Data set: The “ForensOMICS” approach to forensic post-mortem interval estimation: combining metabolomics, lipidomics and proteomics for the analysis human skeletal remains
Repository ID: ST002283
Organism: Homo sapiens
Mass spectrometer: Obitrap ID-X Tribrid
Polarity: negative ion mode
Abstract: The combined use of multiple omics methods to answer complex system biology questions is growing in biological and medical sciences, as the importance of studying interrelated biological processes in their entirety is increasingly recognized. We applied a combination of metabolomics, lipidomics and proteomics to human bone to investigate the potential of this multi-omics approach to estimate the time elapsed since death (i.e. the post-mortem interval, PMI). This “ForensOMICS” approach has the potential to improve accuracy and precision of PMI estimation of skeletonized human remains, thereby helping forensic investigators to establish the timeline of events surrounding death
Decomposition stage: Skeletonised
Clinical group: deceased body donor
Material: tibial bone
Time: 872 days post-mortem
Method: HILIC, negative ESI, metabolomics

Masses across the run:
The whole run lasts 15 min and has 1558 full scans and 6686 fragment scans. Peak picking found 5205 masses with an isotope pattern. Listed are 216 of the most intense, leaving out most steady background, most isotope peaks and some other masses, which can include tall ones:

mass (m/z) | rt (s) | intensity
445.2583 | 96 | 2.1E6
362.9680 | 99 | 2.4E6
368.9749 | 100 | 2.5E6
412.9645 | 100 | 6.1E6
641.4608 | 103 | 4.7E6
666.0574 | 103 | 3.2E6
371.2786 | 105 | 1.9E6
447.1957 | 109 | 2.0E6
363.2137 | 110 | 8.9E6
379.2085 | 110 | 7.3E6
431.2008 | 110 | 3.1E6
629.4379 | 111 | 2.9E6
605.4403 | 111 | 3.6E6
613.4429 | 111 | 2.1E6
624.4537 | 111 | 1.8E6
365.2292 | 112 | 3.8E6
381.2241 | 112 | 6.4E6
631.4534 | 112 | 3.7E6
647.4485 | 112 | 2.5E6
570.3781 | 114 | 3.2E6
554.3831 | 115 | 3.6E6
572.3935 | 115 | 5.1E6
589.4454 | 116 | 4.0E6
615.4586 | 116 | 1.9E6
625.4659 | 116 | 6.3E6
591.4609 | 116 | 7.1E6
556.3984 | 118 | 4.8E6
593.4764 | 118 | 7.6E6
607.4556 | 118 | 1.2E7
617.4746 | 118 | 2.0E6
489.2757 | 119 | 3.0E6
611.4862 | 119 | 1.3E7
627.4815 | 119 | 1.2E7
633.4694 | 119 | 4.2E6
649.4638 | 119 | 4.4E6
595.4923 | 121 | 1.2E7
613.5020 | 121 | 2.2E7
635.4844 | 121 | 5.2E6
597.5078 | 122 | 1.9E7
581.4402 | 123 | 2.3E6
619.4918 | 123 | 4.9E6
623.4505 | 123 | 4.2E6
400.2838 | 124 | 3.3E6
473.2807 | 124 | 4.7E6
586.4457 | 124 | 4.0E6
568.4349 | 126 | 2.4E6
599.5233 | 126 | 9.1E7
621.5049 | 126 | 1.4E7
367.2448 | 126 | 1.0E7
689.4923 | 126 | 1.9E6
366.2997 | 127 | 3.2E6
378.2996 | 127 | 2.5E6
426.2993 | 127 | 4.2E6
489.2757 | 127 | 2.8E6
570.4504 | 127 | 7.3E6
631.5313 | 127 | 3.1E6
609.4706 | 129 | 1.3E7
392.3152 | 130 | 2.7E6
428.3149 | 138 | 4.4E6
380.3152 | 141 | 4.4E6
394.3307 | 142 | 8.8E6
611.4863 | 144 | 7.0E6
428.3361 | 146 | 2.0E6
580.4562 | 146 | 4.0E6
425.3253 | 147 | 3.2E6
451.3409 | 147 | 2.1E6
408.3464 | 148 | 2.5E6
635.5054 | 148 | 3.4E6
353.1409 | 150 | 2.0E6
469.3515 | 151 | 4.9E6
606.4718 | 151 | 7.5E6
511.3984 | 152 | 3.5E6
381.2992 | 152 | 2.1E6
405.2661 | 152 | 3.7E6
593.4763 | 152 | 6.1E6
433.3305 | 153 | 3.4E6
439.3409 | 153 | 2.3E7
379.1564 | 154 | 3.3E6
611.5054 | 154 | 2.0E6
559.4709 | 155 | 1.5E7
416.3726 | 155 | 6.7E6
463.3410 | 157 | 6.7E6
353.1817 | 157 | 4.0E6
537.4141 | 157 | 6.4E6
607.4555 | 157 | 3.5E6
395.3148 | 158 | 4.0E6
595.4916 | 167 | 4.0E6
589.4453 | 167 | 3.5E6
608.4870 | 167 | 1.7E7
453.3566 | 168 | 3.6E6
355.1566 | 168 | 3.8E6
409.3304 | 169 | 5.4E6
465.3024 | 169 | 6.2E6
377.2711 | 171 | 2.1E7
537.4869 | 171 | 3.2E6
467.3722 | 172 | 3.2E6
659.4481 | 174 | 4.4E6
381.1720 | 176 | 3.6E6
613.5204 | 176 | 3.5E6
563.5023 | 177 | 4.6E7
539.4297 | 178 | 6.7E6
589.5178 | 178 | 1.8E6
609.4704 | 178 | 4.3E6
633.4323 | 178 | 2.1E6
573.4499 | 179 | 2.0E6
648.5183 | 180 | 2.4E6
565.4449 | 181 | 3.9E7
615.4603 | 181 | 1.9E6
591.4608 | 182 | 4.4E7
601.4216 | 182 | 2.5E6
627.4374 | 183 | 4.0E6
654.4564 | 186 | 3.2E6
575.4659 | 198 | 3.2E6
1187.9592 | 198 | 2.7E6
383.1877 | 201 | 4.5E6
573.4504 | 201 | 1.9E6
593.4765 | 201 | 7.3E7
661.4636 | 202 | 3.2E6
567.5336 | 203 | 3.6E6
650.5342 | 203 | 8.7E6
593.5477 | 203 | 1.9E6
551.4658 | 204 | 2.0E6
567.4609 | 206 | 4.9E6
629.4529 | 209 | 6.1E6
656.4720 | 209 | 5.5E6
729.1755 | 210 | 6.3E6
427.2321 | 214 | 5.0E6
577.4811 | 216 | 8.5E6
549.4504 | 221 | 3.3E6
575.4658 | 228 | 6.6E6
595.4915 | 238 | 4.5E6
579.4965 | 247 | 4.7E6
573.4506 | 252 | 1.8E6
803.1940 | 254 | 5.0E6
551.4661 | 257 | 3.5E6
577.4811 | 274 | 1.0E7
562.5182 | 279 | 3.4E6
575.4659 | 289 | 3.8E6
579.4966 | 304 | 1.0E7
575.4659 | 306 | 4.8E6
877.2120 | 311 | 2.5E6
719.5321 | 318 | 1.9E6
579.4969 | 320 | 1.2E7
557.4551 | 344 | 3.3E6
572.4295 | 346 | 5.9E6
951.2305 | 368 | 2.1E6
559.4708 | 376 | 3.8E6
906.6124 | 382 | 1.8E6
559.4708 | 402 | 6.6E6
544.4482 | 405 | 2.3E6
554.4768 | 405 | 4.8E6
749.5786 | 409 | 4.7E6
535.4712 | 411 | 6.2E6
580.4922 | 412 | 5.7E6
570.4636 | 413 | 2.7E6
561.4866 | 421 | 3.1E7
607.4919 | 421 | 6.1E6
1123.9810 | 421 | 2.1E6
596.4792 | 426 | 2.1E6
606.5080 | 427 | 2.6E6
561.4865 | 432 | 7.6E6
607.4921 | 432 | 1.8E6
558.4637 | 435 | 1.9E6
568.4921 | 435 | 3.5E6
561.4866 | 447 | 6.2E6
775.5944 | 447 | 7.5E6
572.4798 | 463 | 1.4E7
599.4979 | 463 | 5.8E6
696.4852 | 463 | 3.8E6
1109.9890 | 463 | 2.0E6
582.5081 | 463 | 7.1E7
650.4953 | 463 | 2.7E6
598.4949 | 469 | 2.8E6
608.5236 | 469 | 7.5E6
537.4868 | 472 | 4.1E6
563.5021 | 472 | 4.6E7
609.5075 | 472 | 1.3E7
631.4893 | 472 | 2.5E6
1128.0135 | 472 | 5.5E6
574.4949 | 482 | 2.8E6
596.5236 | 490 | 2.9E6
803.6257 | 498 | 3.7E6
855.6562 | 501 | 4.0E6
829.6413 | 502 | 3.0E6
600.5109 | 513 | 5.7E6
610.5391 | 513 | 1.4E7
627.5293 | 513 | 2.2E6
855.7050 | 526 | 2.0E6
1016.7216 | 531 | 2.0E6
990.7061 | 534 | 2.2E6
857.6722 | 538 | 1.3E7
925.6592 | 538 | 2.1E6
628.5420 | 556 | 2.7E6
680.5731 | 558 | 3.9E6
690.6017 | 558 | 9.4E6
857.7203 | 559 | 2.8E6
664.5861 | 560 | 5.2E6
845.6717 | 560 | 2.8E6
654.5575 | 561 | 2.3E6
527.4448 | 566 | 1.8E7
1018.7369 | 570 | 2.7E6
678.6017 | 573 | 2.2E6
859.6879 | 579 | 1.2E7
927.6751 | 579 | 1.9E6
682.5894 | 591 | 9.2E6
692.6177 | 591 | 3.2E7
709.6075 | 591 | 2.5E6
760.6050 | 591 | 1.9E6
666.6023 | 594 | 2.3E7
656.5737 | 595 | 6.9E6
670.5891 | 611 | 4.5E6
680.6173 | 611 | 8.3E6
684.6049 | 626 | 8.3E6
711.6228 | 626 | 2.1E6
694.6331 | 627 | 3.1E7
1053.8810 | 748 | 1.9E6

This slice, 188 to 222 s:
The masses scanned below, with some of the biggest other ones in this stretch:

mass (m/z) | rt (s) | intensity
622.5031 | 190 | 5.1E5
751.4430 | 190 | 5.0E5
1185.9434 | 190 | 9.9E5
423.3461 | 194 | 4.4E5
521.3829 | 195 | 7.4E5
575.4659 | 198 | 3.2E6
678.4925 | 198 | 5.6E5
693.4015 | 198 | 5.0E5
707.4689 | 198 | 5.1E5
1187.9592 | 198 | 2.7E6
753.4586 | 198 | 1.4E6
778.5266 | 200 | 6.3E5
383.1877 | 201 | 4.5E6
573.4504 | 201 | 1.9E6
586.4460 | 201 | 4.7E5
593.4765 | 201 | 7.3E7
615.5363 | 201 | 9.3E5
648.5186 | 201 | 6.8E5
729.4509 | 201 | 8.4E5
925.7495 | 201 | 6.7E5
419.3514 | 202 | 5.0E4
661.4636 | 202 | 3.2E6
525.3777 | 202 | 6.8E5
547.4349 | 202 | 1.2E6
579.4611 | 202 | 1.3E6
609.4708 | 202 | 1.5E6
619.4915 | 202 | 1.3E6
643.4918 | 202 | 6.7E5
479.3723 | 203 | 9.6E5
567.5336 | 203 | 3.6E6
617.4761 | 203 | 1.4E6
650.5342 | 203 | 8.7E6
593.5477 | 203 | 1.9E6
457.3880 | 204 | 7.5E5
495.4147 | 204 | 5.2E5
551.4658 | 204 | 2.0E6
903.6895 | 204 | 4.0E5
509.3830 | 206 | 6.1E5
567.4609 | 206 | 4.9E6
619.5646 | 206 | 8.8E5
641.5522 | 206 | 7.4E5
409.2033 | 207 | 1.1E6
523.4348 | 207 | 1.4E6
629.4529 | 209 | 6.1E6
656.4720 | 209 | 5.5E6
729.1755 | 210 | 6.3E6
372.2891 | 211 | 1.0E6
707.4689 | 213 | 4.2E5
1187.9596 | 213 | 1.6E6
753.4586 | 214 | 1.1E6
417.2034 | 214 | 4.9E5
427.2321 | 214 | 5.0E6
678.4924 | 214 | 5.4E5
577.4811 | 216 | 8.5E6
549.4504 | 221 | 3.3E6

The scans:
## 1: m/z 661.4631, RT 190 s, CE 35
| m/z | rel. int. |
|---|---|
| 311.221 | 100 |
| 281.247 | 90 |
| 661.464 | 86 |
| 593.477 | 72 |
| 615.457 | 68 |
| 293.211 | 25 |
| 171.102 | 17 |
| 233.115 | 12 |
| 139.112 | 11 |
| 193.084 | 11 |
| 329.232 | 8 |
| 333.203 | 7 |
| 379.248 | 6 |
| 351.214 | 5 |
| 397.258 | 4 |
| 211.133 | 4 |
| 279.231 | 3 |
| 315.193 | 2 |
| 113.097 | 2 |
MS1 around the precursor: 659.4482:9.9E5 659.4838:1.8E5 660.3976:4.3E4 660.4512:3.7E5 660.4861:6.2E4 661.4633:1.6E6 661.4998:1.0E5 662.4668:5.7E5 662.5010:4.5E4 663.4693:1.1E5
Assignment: The ion is C37H66NaO8-. This ion alone may not settle the call. Estimated probability 0.93.
Annotated peaks:
  m/z 661.464 C37H66NaO8- precursor
  m/z 615.457 C36H64NaO6- loss of CH2O2
  m/z 233.115 C12H18NaO3-
  m/z 193.084 C9H14NaO3-
  m/z 171.102 C9H15O3-
  m/z 139.112 C9H15O-

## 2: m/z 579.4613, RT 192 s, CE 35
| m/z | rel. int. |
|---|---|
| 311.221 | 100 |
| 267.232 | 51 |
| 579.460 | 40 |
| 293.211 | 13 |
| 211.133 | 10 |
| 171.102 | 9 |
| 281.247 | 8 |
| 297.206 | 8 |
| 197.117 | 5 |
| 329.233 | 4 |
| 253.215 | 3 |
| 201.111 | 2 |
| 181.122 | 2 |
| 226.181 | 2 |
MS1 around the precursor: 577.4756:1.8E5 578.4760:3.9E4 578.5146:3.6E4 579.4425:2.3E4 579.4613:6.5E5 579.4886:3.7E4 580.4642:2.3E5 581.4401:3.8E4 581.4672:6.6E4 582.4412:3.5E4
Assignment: The ion is C35H63O6-. Estimated probability 0.99.
Annotated peaks:
  m/z 579.460 C35H63O6- precursor
  m/z 311.221 C18H31O4-
  m/z 297.206 C17H29O4-
  m/z 293.211 C18H29O3-
  m/z 281.247 C18H33O2-
  m/z 267.232 C17H31O2-
  m/z 211.133 C12H19O3-
  m/z 197.117 C11H17O3-
  m/z 171.102 C9H15O3-

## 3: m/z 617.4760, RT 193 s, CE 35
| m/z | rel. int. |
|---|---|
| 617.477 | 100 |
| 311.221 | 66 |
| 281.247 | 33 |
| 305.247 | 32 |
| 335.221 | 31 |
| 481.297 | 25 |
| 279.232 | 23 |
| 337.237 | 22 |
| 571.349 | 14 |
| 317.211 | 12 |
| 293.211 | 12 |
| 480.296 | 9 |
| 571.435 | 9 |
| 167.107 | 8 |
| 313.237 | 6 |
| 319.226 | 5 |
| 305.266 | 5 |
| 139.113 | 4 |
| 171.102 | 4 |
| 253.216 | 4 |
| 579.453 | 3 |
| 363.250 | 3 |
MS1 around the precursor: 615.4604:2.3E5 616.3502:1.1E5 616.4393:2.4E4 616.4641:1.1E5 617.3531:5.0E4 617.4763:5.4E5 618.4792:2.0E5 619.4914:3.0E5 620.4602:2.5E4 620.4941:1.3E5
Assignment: Ion C38H65O6-, likely [M+CH3COO]- of C36H62O4; structure open. This ion alone may not settle the call. Estimated probability 0.85.
Annotated peaks:
  m/z 617.477 C38H65O6- precursor
  m/z 571.435 C36H59O5- loss of C2H6O
  m/z 363.250 C22H35O4-
  m/z 337.237 C20H33O4-
  m/z 335.221 C20H31O4-
  m/z 319.226 C20H31O3-
  m/z 317.211 C20H29O3-
  m/z 313.237 C18H33O4-
  m/z 311.221 C18H31O4-
  m/z 305.266 C17H37O4-
  m/z 305.247 C20H33O2-
  m/z 293.211 C18H29O3-
  m/z 281.247 C18H33O2-
  m/z 279.232 C18H31O2-
  m/z 253.216 C16H29O2-
  m/z 171.102 C9H15O3-
  m/z 167.107 C10H15O2-
  m/z 139.113 C9H15O-

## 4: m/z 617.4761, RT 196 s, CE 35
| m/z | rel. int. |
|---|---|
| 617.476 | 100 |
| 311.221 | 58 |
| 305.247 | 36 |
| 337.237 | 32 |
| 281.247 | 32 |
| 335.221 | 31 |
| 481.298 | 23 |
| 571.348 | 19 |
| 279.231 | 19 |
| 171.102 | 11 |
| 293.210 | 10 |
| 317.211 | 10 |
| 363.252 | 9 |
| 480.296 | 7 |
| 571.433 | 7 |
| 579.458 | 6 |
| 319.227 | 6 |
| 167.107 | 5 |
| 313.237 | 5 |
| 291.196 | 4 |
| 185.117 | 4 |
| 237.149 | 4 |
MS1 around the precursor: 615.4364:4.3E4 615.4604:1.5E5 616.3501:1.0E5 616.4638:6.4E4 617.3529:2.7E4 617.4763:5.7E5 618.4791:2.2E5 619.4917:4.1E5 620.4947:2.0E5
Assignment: A weak lead: FA 36:5;O2, C36H62O4, [M+CH3COO]-. This ion alone may not settle the call. Estimated probability 0.63.
Annotated peaks:
  m/z 617.476 C38H65O6- precursor
  m/z 579.458 C35H63O6- loss of C3H2
  m/z 571.433 C36H59O5- loss of C2H6O
  m/z 363.252 C22H35O4-
  m/z 337.237 C20H33O4-
  m/z 335.221 C20H31O4-
  m/z 319.227 C20H31O3-
  m/z 317.211 C20H29O3-
  m/z 313.237 C18H33O4-
  m/z 311.221 C18H31O4-
  m/z 305.247 C20H33O2-
  m/z 293.210 C18H29O3-
  m/z 291.196 C18H27O3-
  m/z 281.247 C18H33O2-
  m/z 279.231 C18H31O2-
  m/z 237.149 C14H21O3-
  m/z 185.117 C10H17O3-
  m/z 171.102 C9H15O3-
  m/z 167.107 C10H15O2-

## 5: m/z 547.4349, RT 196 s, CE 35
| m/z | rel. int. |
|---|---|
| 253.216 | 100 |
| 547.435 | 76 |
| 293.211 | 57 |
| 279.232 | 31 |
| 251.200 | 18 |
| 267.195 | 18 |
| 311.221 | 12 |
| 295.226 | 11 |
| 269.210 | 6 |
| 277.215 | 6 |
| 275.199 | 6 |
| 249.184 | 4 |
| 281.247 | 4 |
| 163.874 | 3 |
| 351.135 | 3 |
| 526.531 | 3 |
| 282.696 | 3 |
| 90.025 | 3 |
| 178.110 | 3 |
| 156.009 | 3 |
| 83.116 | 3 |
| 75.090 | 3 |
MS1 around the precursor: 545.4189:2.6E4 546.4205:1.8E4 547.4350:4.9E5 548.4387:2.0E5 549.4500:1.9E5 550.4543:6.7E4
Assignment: The ion is C34H59O5-. Estimated probability 0.98.
Annotated peaks:
  m/z 547.435 C34H59O5- precursor
  m/z 311.221 C18H31O4-
  m/z 295.226 C18H31O3-
  m/z 293.211 C18H29O3-
  m/z 279.232 C18H31O2-
  m/z 277.215 C18H29O2-
  m/z 275.199 C18H27O2-
  m/z 269.210 C16H29O3-
  m/z 267.195 C16H27O3-
  m/z 253.216 C16H29O2-
  m/z 251.200 C16H27O2-
  m/z 249.184 C16H25O2-

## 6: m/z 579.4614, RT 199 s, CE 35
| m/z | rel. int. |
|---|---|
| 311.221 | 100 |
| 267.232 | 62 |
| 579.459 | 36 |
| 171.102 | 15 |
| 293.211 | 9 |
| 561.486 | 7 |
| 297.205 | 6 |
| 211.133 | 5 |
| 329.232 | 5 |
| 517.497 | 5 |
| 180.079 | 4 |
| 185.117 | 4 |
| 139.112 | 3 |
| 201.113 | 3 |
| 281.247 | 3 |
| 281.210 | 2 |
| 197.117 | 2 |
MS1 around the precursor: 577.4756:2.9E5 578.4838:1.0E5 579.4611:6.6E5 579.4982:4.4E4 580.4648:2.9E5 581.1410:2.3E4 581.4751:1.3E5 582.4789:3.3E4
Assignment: The ion is C35H63O6-. Estimated probability 0.99.
Annotated peaks:
  m/z 579.459 C35H63O6- precursor
  m/z 329.232 C18H33O5-
  m/z 311.221 C18H31O4-
  m/z 297.205 C17H29O4-
  m/z 293.211 C18H29O3-
  m/z 267.232 C17H31O2-
  m/z 211.133 C12H19O3-
  m/z 171.102 C9H15O3-

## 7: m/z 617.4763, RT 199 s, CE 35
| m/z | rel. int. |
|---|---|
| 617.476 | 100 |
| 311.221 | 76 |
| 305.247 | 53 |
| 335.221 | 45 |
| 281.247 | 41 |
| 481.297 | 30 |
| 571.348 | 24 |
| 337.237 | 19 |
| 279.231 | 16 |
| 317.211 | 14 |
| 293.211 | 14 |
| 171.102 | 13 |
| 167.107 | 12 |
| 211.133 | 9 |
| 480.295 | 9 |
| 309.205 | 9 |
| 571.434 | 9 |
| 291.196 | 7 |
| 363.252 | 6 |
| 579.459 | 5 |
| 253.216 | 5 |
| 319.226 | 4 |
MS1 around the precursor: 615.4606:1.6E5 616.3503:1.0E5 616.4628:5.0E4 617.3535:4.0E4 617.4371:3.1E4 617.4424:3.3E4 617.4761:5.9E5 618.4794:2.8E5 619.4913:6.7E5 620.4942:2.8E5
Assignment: Neutral losses: C2H6O to 571.434. Candidate ion formulas, none certain: C38H65O6-, score 0.47. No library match.

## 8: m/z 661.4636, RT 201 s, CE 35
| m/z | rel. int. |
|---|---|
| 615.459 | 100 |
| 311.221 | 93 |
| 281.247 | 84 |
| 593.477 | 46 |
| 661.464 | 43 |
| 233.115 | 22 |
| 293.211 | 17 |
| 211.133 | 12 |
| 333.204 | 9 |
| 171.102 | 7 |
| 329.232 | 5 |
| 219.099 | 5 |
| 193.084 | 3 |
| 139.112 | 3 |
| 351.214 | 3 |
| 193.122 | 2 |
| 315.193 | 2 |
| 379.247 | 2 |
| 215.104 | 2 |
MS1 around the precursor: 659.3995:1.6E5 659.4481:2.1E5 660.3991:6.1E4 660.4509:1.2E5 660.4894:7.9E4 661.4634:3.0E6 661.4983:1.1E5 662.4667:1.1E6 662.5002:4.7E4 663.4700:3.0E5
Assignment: The ion is C37H66NaO8-. Estimated probability 0.98. Likely class: Fatty Acyls. This ion alone may not settle the call.
Annotated peaks:
  m/z 661.464 C37H66NaO8- precursor
  m/z 615.459 C36H64NaO6- loss of CH2O2
  m/z 233.115 C12H18NaO3-
  m/z 219.099 C11H16NaO3-
  m/z 211.133 C12H19O3-
  m/z 171.102 C9H15O3-

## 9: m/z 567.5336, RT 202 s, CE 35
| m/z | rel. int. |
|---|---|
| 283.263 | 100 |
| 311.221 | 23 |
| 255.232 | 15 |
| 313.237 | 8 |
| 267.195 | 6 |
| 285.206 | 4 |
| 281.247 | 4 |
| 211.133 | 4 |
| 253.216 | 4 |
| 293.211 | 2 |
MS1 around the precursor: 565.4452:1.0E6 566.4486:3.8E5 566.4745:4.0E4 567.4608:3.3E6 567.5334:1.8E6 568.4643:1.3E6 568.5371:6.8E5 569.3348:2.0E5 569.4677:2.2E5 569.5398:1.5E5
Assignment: Tentative composition C36H71O4-. Estimated probability 0.63. The spectrum may be mixed.
Annotated peaks:
  m/z 313.237 C18H33O4-
  m/z 283.263 C18H35O2-
  m/z 267.195 C16H27O3-
  m/z 255.232 C16H31O2-

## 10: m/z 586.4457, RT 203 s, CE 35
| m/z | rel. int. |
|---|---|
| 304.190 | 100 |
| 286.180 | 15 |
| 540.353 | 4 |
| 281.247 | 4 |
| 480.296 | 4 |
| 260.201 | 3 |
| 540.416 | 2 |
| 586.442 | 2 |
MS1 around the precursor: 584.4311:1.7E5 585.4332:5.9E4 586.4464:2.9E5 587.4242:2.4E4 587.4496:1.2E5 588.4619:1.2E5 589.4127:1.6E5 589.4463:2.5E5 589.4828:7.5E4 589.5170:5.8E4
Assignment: Ion C36H60NO5-, likely [M-H]- of C36H61NO5; structure open. Estimated probability 0.86.
Annotated peaks:
  m/z 586.442 C36H60NO5- precursor
  m/z 304.190 C18H26NO3-
  m/z 286.180 C18H24NO2-
  m/z 281.247 C18H33O2-

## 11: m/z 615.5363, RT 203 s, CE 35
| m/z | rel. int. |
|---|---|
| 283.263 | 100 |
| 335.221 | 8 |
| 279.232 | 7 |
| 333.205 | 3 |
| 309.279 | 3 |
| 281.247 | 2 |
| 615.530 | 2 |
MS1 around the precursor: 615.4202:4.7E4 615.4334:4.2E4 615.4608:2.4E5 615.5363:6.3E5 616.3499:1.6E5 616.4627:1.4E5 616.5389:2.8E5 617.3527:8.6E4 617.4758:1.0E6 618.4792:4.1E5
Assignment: Ion C40H71O4-, likely [M-H]- of C40H72O4; structure open. Estimated probability 0.95.
Candidates for C40H72O4 [M-H]-, with the chance of each:
  9-octadecanoyloxydocosa-10,13,16-trienoic acid, CCCCCC=CCC=CCC=CC(CCCCCCCC(=O)O)OC(=O)CCCCCCCCCCCCCCCCC (0.28)
  none of these (0.72)
Annotated peaks:
  m/z 615.530 C40H71O4- precursor
  m/z 335.221 C20H31O4-
  m/z 283.263 C18H35O2-
  m/z 279.232 C18H31O2-

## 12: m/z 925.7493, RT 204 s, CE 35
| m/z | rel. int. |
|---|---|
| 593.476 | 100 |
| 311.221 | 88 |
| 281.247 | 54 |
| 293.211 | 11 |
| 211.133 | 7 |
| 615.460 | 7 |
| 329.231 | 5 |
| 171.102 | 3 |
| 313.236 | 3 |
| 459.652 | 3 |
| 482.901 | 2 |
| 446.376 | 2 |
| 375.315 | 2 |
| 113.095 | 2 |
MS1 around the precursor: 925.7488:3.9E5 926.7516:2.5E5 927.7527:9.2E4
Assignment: Tentative composition C58H101O8-.
Annotated peaks:
  m/z 615.460 C38H63O6-
  m/z 593.476 C36H65O6-
  m/z 329.231 C18H33O5-
  m/z 311.221 C18H31O4-
  m/z 293.211 C18H29O3-
  m/z 281.247 C18H33O2-
  m/z 211.133 C12H19O3-

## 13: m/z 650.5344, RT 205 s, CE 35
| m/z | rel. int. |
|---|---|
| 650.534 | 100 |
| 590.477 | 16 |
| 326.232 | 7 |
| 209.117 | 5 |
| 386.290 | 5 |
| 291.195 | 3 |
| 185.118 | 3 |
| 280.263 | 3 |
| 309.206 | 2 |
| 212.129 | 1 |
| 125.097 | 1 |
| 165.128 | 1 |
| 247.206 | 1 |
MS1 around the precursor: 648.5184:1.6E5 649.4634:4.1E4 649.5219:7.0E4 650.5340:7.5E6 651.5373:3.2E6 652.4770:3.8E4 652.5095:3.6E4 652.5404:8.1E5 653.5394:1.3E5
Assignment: Tentative composition C39H72NO6-. Estimated probability 0.54.
Annotated peaks:
  m/z 650.534 C39H72NO6- precursor
  m/z 590.477 C36H64NO5- loss of C3H8O
  m/z 386.290 C21H40NO5-
  m/z 326.232 C18H32NO4-
  m/z 309.206 C18H29O4-
  m/z 291.195 C18H27O3-
  m/z 280.263 C18H34NO-
  m/z 212.129 C11H18NO3-
  m/z 209.117 C12H17O3-
  m/z 185.118 C10H17O3-
  m/z 125.097 C8H13O-

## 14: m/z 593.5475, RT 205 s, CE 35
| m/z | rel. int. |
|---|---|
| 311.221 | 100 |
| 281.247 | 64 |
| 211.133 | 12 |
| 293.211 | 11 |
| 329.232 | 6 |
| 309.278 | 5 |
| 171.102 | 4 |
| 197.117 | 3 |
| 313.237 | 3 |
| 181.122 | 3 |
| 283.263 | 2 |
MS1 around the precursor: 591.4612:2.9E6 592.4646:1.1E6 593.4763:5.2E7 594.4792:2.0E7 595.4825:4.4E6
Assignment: Ion C38H73O4-, likely [M-H]- of C38H74O4; structure open. A better scan would help confirm this. Estimated probability 0.85. The spectrum may be mixed.
Candidates for C38H74O4 [M-H]-, with the chance of each:
  15-octadecanoyloxyicosanoic acid, CCCCCCCCCCCCCCCCCC(=O)OC(CCCCC)CCCCCCCCCCCCCC(=O)O (0.07)
  13-octadecanoyloxyicosanoic acid, CCCCCCCCCCCCCCCCCC(=O)OC(CCCCCCC)CCCCCCCCCCCC(=O)O (0.05)
  14-octadecanoyloxyicosanoic acid, CCCCCCCCCCCCCCCCCC(=O)OC(CCCCCC)CCCCCCCCCCCCC(=O)O (0.05)
  9-octadecanoyloxyicosanoic acid, CCCCCCCCCCCCCCCCCC(=O)OC(CCCCCCCCCCC)CCCCCCCC(=O)O (0.04)
  7-octadecanoyloxyicosanoic acid, CCCCCCCCCCCCCCCCCC(=O)OC(CCCCCCCCCCCCC)CCCCCC(=O)O (0.04)
  none of these (0.75)
Annotated peaks:
  m/z 311.221 C18H31O4-
  m/z 309.278 C20H37O2-
  m/z 293.211 C18H29O3-
  m/z 281.247 C18H33O2-
  m/z 211.133 C12H19O3-
  m/z 171.102 C9H15O3-

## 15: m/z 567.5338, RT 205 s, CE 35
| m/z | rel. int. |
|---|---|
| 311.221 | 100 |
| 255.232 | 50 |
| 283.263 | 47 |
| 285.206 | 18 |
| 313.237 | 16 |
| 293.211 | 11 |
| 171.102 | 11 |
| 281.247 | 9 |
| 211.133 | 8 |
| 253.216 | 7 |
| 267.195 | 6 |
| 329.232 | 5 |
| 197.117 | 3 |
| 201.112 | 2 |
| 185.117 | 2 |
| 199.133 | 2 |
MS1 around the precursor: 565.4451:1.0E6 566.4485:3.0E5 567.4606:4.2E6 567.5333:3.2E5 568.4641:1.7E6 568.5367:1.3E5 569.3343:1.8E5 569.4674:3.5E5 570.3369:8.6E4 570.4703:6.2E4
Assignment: Tentative composition C36H71O4-. Estimated probability 0.63. The spectrum may be mixed.
Annotated peaks:
  m/z 313.237 C18H33O4-
  m/z 285.206 C16H29O4-
  m/z 283.263 C18H35O2-
  m/z 281.247 C18H33O2-
  m/z 267.195 C16H27O3-
  m/z 255.232 C16H31O2-
  m/z 253.216 C16H29O2-
  m/z 211.133 C12H19O3-
  m/z 171.102 C9H15O3-

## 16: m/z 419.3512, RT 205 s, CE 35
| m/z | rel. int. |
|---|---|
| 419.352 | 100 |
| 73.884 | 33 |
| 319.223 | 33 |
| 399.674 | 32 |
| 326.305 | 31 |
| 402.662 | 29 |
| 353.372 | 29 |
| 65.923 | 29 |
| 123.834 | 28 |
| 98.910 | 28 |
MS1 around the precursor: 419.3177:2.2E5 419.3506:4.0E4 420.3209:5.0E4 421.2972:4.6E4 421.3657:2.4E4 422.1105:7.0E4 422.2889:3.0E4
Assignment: Tentative composition C27H47O3-. This ion alone may not settle the call. Some main peaks are unassigned, so the spectrum may be mixed. The spectrum may be mixed.

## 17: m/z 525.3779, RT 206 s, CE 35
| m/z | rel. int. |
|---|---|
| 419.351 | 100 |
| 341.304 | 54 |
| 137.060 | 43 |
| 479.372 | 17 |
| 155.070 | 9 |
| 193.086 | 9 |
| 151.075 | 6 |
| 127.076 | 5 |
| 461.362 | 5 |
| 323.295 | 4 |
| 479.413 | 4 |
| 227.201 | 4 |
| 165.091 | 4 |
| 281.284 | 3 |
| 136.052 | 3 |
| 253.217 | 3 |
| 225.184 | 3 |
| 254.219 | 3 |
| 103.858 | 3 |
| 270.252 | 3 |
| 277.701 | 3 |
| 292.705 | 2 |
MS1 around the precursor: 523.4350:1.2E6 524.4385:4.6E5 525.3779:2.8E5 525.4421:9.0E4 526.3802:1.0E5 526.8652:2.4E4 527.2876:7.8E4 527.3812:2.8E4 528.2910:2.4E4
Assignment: The ion is C30H53O7-. Estimated probability 0.99.
Annotated peaks:
  m/z 479.372 C29H51O5- loss of CH2O2
  m/z 461.362 C29H49O4- loss of CH2O2 + H2O
  m/z 419.351 C27H47O3-
  m/z 341.304 C21H41O3-
  m/z 323.295 C21H39O2-
  m/z 227.201 C14H27O2-
  m/z 193.086 C11H13O3-
  m/z 155.070 C8H11O3-
  m/z 151.075 C9H11O2-
  m/z 137.060 C8H9O2-
  m/z 127.076 C7H11O2-

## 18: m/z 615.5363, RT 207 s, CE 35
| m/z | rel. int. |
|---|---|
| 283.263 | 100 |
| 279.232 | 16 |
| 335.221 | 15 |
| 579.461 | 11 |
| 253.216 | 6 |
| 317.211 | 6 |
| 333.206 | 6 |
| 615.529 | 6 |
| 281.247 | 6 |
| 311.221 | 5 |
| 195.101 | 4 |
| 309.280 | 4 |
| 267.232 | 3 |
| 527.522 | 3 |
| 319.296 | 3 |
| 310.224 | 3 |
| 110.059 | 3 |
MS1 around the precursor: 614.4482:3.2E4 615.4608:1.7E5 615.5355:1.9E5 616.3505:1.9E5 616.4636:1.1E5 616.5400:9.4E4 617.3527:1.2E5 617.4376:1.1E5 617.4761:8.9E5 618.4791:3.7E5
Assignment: Ion C40H71O4-, likely [M-H]- of C40H72O4; structure open. Estimated probability 0.92.
Candidates for C40H72O4 [M-H]-, with the chance of each:
  9-octadecanoyloxydocosa-10,13,16-trienoic acid, CCCCCC=CCC=CCC=CC(CCCCCCCC(=O)O)OC(=O)CCCCCCCCCCCCCCCCC (0.28)
  none of these (0.72)
Annotated peaks:
  m/z 615.529 C40H71O4- precursor
  m/z 335.221 C20H31O4-
  m/z 333.206 C20H29O4-
  m/z 317.211 C20H29O3-
  m/z 311.221 C18H31O4-
  m/z 283.263 C18H35O2-
  m/z 281.247 C18H33O2-
  m/z 279.232 C18H31O2-
  m/z 253.216 C16H29O2-

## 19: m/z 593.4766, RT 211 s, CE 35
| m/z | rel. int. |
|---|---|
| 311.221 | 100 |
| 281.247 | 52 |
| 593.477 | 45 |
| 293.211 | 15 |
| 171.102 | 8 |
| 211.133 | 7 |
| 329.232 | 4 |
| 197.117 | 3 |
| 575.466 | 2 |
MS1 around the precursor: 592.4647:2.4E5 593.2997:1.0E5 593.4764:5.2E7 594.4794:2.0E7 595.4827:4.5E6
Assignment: The ion is C36H65O6-. Estimated probability 1.00.
Annotated peaks:
  m/z 593.477 C36H65O6- precursor
  m/z 329.232 C18H33O5-
  m/z 311.221 C18H31O4-
  m/z 293.211 C18H29O3-
  m/z 281.247 C18H33O2-
  m/z 211.133 C12H19O3-
  m/z 171.102 C9H15O3-

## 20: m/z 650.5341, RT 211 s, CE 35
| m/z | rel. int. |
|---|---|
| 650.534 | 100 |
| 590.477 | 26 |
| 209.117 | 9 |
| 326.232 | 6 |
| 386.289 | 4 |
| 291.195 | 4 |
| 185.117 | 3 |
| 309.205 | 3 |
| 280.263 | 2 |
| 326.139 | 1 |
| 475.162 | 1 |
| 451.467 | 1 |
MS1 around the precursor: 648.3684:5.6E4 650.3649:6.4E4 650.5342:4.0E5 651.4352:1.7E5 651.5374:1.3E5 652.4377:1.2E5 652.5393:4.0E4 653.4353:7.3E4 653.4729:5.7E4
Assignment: Tentative composition C39H72NO6-. Estimated probability 0.54.
Annotated peaks:
  m/z 650.534 C39H72NO6- precursor
  m/z 590.477 C36H64NO5- loss of C3H8O
  m/z 386.289 C21H40NO5-
  m/z 326.232 C18H32NO4-
  m/z 309.205 C18H29O4-
  m/z 291.195 C18H27O3-
  m/z 280.263 C18H34NO-
  m/z 209.117 C12H17O3-
  m/z 185.117 C10H17O3-

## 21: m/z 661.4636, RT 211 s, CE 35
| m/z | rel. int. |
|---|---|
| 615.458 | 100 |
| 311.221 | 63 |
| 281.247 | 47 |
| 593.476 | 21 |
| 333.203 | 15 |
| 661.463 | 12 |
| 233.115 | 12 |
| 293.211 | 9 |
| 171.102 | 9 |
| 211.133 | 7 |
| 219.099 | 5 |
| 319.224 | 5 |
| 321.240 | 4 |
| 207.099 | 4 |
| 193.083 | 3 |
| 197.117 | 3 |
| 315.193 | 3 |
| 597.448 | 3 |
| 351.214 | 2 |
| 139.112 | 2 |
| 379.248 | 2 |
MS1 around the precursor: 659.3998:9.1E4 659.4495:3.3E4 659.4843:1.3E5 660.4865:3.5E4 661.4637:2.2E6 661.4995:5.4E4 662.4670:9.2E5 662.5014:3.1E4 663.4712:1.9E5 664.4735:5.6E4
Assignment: Appears at about the same time as scan 19, and together they fit one molecule, C36H66O6, as [M-H]- there and [M-H+HCOONa]- here. The ion is then C37H66NaO8-.
Annotated peaks:
  m/z 661.463 C37H66NaO8- precursor
  m/z 615.458 C36H64NaO6- loss of CH2O2
  m/z 233.115 C12H18NaO3-
  m/z 219.099 C11H16NaO3-
  m/z 207.099 C10H16NaO3-
  m/z 171.102 C9H15O3-

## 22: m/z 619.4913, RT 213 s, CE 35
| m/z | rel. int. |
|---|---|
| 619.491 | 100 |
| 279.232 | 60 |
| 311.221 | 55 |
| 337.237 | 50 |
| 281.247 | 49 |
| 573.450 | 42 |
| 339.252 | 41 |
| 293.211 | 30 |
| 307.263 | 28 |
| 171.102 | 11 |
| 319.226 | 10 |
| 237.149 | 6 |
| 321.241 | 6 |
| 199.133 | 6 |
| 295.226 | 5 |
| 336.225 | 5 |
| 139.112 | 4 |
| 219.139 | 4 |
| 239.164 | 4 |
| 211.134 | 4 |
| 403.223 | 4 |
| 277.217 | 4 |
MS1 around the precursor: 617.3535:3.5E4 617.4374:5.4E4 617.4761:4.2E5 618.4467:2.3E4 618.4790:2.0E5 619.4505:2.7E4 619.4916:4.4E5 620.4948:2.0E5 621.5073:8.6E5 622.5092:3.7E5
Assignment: Tentative composition C38H67O6-. Estimated probability 0.69.
Annotated peaks:
  m/z 619.491 C38H67O6- precursor
  m/z 573.450 C36H61O5- loss of C2H6O
  m/z 339.252 C20H35O4-
  m/z 337.237 C20H33O4-
  m/z 321.241 C20H33O3-
  m/z 319.226 C20H31O3-
  m/z 311.221 C18H31O4-
  m/z 307.263 C20H35O2-
  m/z 295.226 C18H31O3-
  m/z 293.211 C18H29O3-
  m/z 281.247 C18H33O2-
  m/z 279.232 C18H31O2-
  m/z 277.217 C18H29O2-
  m/z 239.164 C14H23O3-
  m/z 237.149 C14H21O3-
  m/z 219.139 C14H19O2-
  m/z 211.134 C12H19O3-
  m/z 199.133 C11H19O3-
  m/z 171.102 C9H15O3-
  m/z 139.112 C9H15O-

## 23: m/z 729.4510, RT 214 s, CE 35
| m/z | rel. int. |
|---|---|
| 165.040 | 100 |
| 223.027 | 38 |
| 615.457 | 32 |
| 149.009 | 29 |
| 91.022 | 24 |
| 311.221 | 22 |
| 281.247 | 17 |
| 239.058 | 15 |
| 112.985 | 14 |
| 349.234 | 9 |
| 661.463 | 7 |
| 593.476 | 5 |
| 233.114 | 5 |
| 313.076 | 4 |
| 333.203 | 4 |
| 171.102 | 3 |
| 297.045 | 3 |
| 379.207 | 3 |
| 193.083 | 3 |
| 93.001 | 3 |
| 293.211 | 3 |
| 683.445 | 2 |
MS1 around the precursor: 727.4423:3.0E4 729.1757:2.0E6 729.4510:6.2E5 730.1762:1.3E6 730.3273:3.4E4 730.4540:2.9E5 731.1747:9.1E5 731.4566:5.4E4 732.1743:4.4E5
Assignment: Tentative composition C40H66NaO10-. This ion alone may not settle the call. Estimated probability 0.78. The spectrum may be mixed.
Annotated peaks:
  m/z 233.114 C12H18NaO3-
  m/z 165.040 C5H9O6-
  m/z 149.009 C4H5O6-
  m/z 112.985 C2H2NaO4-

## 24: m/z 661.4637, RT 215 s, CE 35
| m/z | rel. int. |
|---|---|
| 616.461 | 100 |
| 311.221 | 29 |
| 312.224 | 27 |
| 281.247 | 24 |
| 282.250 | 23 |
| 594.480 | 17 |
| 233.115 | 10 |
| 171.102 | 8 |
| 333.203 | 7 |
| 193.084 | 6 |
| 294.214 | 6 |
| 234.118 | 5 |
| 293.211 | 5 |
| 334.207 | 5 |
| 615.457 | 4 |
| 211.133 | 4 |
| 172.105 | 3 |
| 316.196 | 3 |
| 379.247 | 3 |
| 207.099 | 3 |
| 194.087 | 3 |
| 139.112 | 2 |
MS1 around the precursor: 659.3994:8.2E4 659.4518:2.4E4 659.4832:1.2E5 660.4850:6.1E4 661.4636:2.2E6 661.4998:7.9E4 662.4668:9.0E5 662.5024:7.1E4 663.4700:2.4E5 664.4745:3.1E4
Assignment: Appears at about the same time as scan 19, and the two masses fit one molecule, C36H66O6, as [M-H]- there and [M-H+HCOONa]- here. So this ion is probably C37H66NaO8-.
Annotated peaks:
  m/z 233.115 C12H18NaO3-
  m/z 193.084 C9H14NaO3-
  m/z 171.102 C9H15O3-

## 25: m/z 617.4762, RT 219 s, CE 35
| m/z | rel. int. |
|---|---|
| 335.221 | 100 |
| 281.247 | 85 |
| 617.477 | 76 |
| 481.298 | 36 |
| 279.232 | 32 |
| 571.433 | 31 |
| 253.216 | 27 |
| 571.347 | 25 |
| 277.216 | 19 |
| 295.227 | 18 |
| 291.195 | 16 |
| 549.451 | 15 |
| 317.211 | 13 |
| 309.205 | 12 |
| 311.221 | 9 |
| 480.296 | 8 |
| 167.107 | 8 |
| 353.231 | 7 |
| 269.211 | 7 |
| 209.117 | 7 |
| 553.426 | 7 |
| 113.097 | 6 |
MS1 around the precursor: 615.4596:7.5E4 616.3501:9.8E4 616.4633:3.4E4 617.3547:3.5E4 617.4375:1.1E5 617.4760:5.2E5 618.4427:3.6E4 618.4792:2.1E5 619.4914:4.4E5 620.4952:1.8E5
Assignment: Tentative composition C38H65O6-. Estimated probability 0.55.
Annotated peaks:
  m/z 617.477 C38H65O6- precursor
  m/z 571.433 C36H59O5- loss of C2H6O
  m/z 553.426 C36H57O4-
  m/z 549.451 C34H61O5- loss of C4H4O
  m/z 353.231 C20H33O5-
  m/z 335.221 C20H31O4-
  m/z 317.211 C20H29O3-
  m/z 311.221 C18H31O4-
  m/z 309.205 C18H29O4-
  m/z 295.227 C18H31O3-
  m/z 291.195 C18H27O3-
  m/z 281.247 C18H33O2-
  m/z 279.232 C18H31O2-
  m/z 277.216 C18H29O2-
  m/z 269.211 C16H29O3-
  m/z 253.216 C16H29O2-
  m/z 209.117 C12H17O3-
  m/z 167.107 C10H15O2-
  m/z 113.097 C7H13O-

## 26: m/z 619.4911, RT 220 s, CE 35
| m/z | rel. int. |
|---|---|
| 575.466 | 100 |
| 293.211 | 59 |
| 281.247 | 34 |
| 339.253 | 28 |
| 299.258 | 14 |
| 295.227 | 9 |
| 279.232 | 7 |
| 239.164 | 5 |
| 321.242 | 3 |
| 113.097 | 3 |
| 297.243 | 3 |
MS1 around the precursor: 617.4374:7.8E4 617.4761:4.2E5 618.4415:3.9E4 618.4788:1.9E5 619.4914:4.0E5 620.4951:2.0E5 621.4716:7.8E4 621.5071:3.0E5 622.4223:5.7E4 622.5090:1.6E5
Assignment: Candidate ion formulas, none certain: C38H67O6-, score 0.62. The first would be C38H68O6 as [M-H]-. Under C38H67O6-: peaks explained: 575.466 C36H63O5-, 339.253 C20H35O4-, 299.258 C18H35O3-, 295.227 C18H31O3-, 293.211 C18H29O3-, 281.247 C18H33O2-, 279.232 C18H31O2-, 239.164 C14H23O3-. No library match.

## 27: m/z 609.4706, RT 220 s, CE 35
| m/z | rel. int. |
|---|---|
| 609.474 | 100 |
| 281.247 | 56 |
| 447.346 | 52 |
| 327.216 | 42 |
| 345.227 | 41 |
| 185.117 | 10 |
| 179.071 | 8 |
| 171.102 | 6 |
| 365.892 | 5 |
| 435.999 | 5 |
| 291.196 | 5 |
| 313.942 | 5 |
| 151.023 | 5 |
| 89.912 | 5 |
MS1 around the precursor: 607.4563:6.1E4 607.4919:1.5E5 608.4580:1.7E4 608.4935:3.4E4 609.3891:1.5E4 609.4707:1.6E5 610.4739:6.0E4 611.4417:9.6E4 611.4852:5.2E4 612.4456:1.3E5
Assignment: Tentative composition C36H65O7-. A better scan would help confirm this. Estimated probability 0.79.
Annotated peaks:
  m/z 609.474 C36H65O7- precursor
  m/z 447.346 C28H47O4-
  m/z 345.227 C18H33O6-
  m/z 327.216 C18H31O5-
  m/z 291.196 C18H27O3-
  m/z 281.247 C18H33O2-
  m/z 185.117 C10H17O3-
  m/z 179.071 C10H11O3-
  m/z 171.102 C9H15O3-
  m/z 151.023 C4H7O6-

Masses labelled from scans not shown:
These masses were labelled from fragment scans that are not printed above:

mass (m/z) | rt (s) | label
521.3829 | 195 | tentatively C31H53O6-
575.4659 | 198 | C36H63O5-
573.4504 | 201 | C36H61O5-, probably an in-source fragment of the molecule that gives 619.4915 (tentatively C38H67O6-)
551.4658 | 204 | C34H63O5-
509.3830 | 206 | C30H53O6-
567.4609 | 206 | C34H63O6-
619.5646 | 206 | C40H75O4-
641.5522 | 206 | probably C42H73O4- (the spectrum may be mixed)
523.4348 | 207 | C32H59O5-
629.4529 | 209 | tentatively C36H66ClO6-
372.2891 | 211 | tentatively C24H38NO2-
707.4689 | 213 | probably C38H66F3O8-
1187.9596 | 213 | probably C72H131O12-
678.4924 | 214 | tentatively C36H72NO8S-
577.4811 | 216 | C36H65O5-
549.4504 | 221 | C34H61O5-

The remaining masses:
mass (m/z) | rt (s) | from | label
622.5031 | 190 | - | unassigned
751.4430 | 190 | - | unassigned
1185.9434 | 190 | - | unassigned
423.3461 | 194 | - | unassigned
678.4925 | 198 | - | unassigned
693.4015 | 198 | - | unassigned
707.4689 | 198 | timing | probably [M+CF3COO]- of the molecule that gives 593.4765 (C36H66O6)
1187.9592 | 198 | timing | probably [2M-H]- of the molecule that gives 593.4765 (C36H66O6)
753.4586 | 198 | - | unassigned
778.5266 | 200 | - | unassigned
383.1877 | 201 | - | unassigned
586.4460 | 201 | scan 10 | probably C36H61NO5 [M-H]-
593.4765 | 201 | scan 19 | C36H65O6-, which with 661.4636, 707.4689 and 1187.9592 fits [M-H]- of C36H66O6
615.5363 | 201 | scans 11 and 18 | probably C40H72O4 [M-H]-
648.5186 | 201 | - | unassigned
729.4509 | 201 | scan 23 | tentatively C40H66NaO10- (the spectrum may be mixed)
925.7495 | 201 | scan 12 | tentatively C58H101O8-
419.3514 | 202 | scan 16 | tentatively C27H47O3- (the spectrum may be mixed)
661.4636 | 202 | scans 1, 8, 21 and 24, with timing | probably [M-H+HCOONa]- of the molecule that gives 593.4765 (C36H66O6)
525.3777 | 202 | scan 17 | C30H53O7-
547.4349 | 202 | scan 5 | C34H59O5-
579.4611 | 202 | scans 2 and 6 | C35H63O6-
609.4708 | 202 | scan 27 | tentatively C36H65O7-
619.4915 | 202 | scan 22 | tentatively C38H67O6-
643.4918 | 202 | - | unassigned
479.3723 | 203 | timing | probably an in-source fragment of the molecule that gives 525.3777 (C30H53O7-)
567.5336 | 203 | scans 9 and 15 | tentatively C36H71O4- (the spectrum may be mixed)
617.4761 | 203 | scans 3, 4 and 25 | tentatively FA 36:5;O2, C36H62O4 [M+CH3COO]-
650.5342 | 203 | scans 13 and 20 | tentatively C39H72NO6-
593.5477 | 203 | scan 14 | probably C38H74O4 [M-H]- (the spectrum may be mixed)
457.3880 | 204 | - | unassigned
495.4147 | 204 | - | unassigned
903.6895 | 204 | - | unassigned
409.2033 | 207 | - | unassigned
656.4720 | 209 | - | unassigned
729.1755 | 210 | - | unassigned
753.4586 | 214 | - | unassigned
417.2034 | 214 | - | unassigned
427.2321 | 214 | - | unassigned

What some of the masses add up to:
- At 201 s, 4 masses probably come from one molecule, C36H66O6: 593.4765 [M-H]-, 661.4636 [M-H+HCOONa]-, 707.4689 [M+CF3COO]- and 1187.9592 [2M-H]-.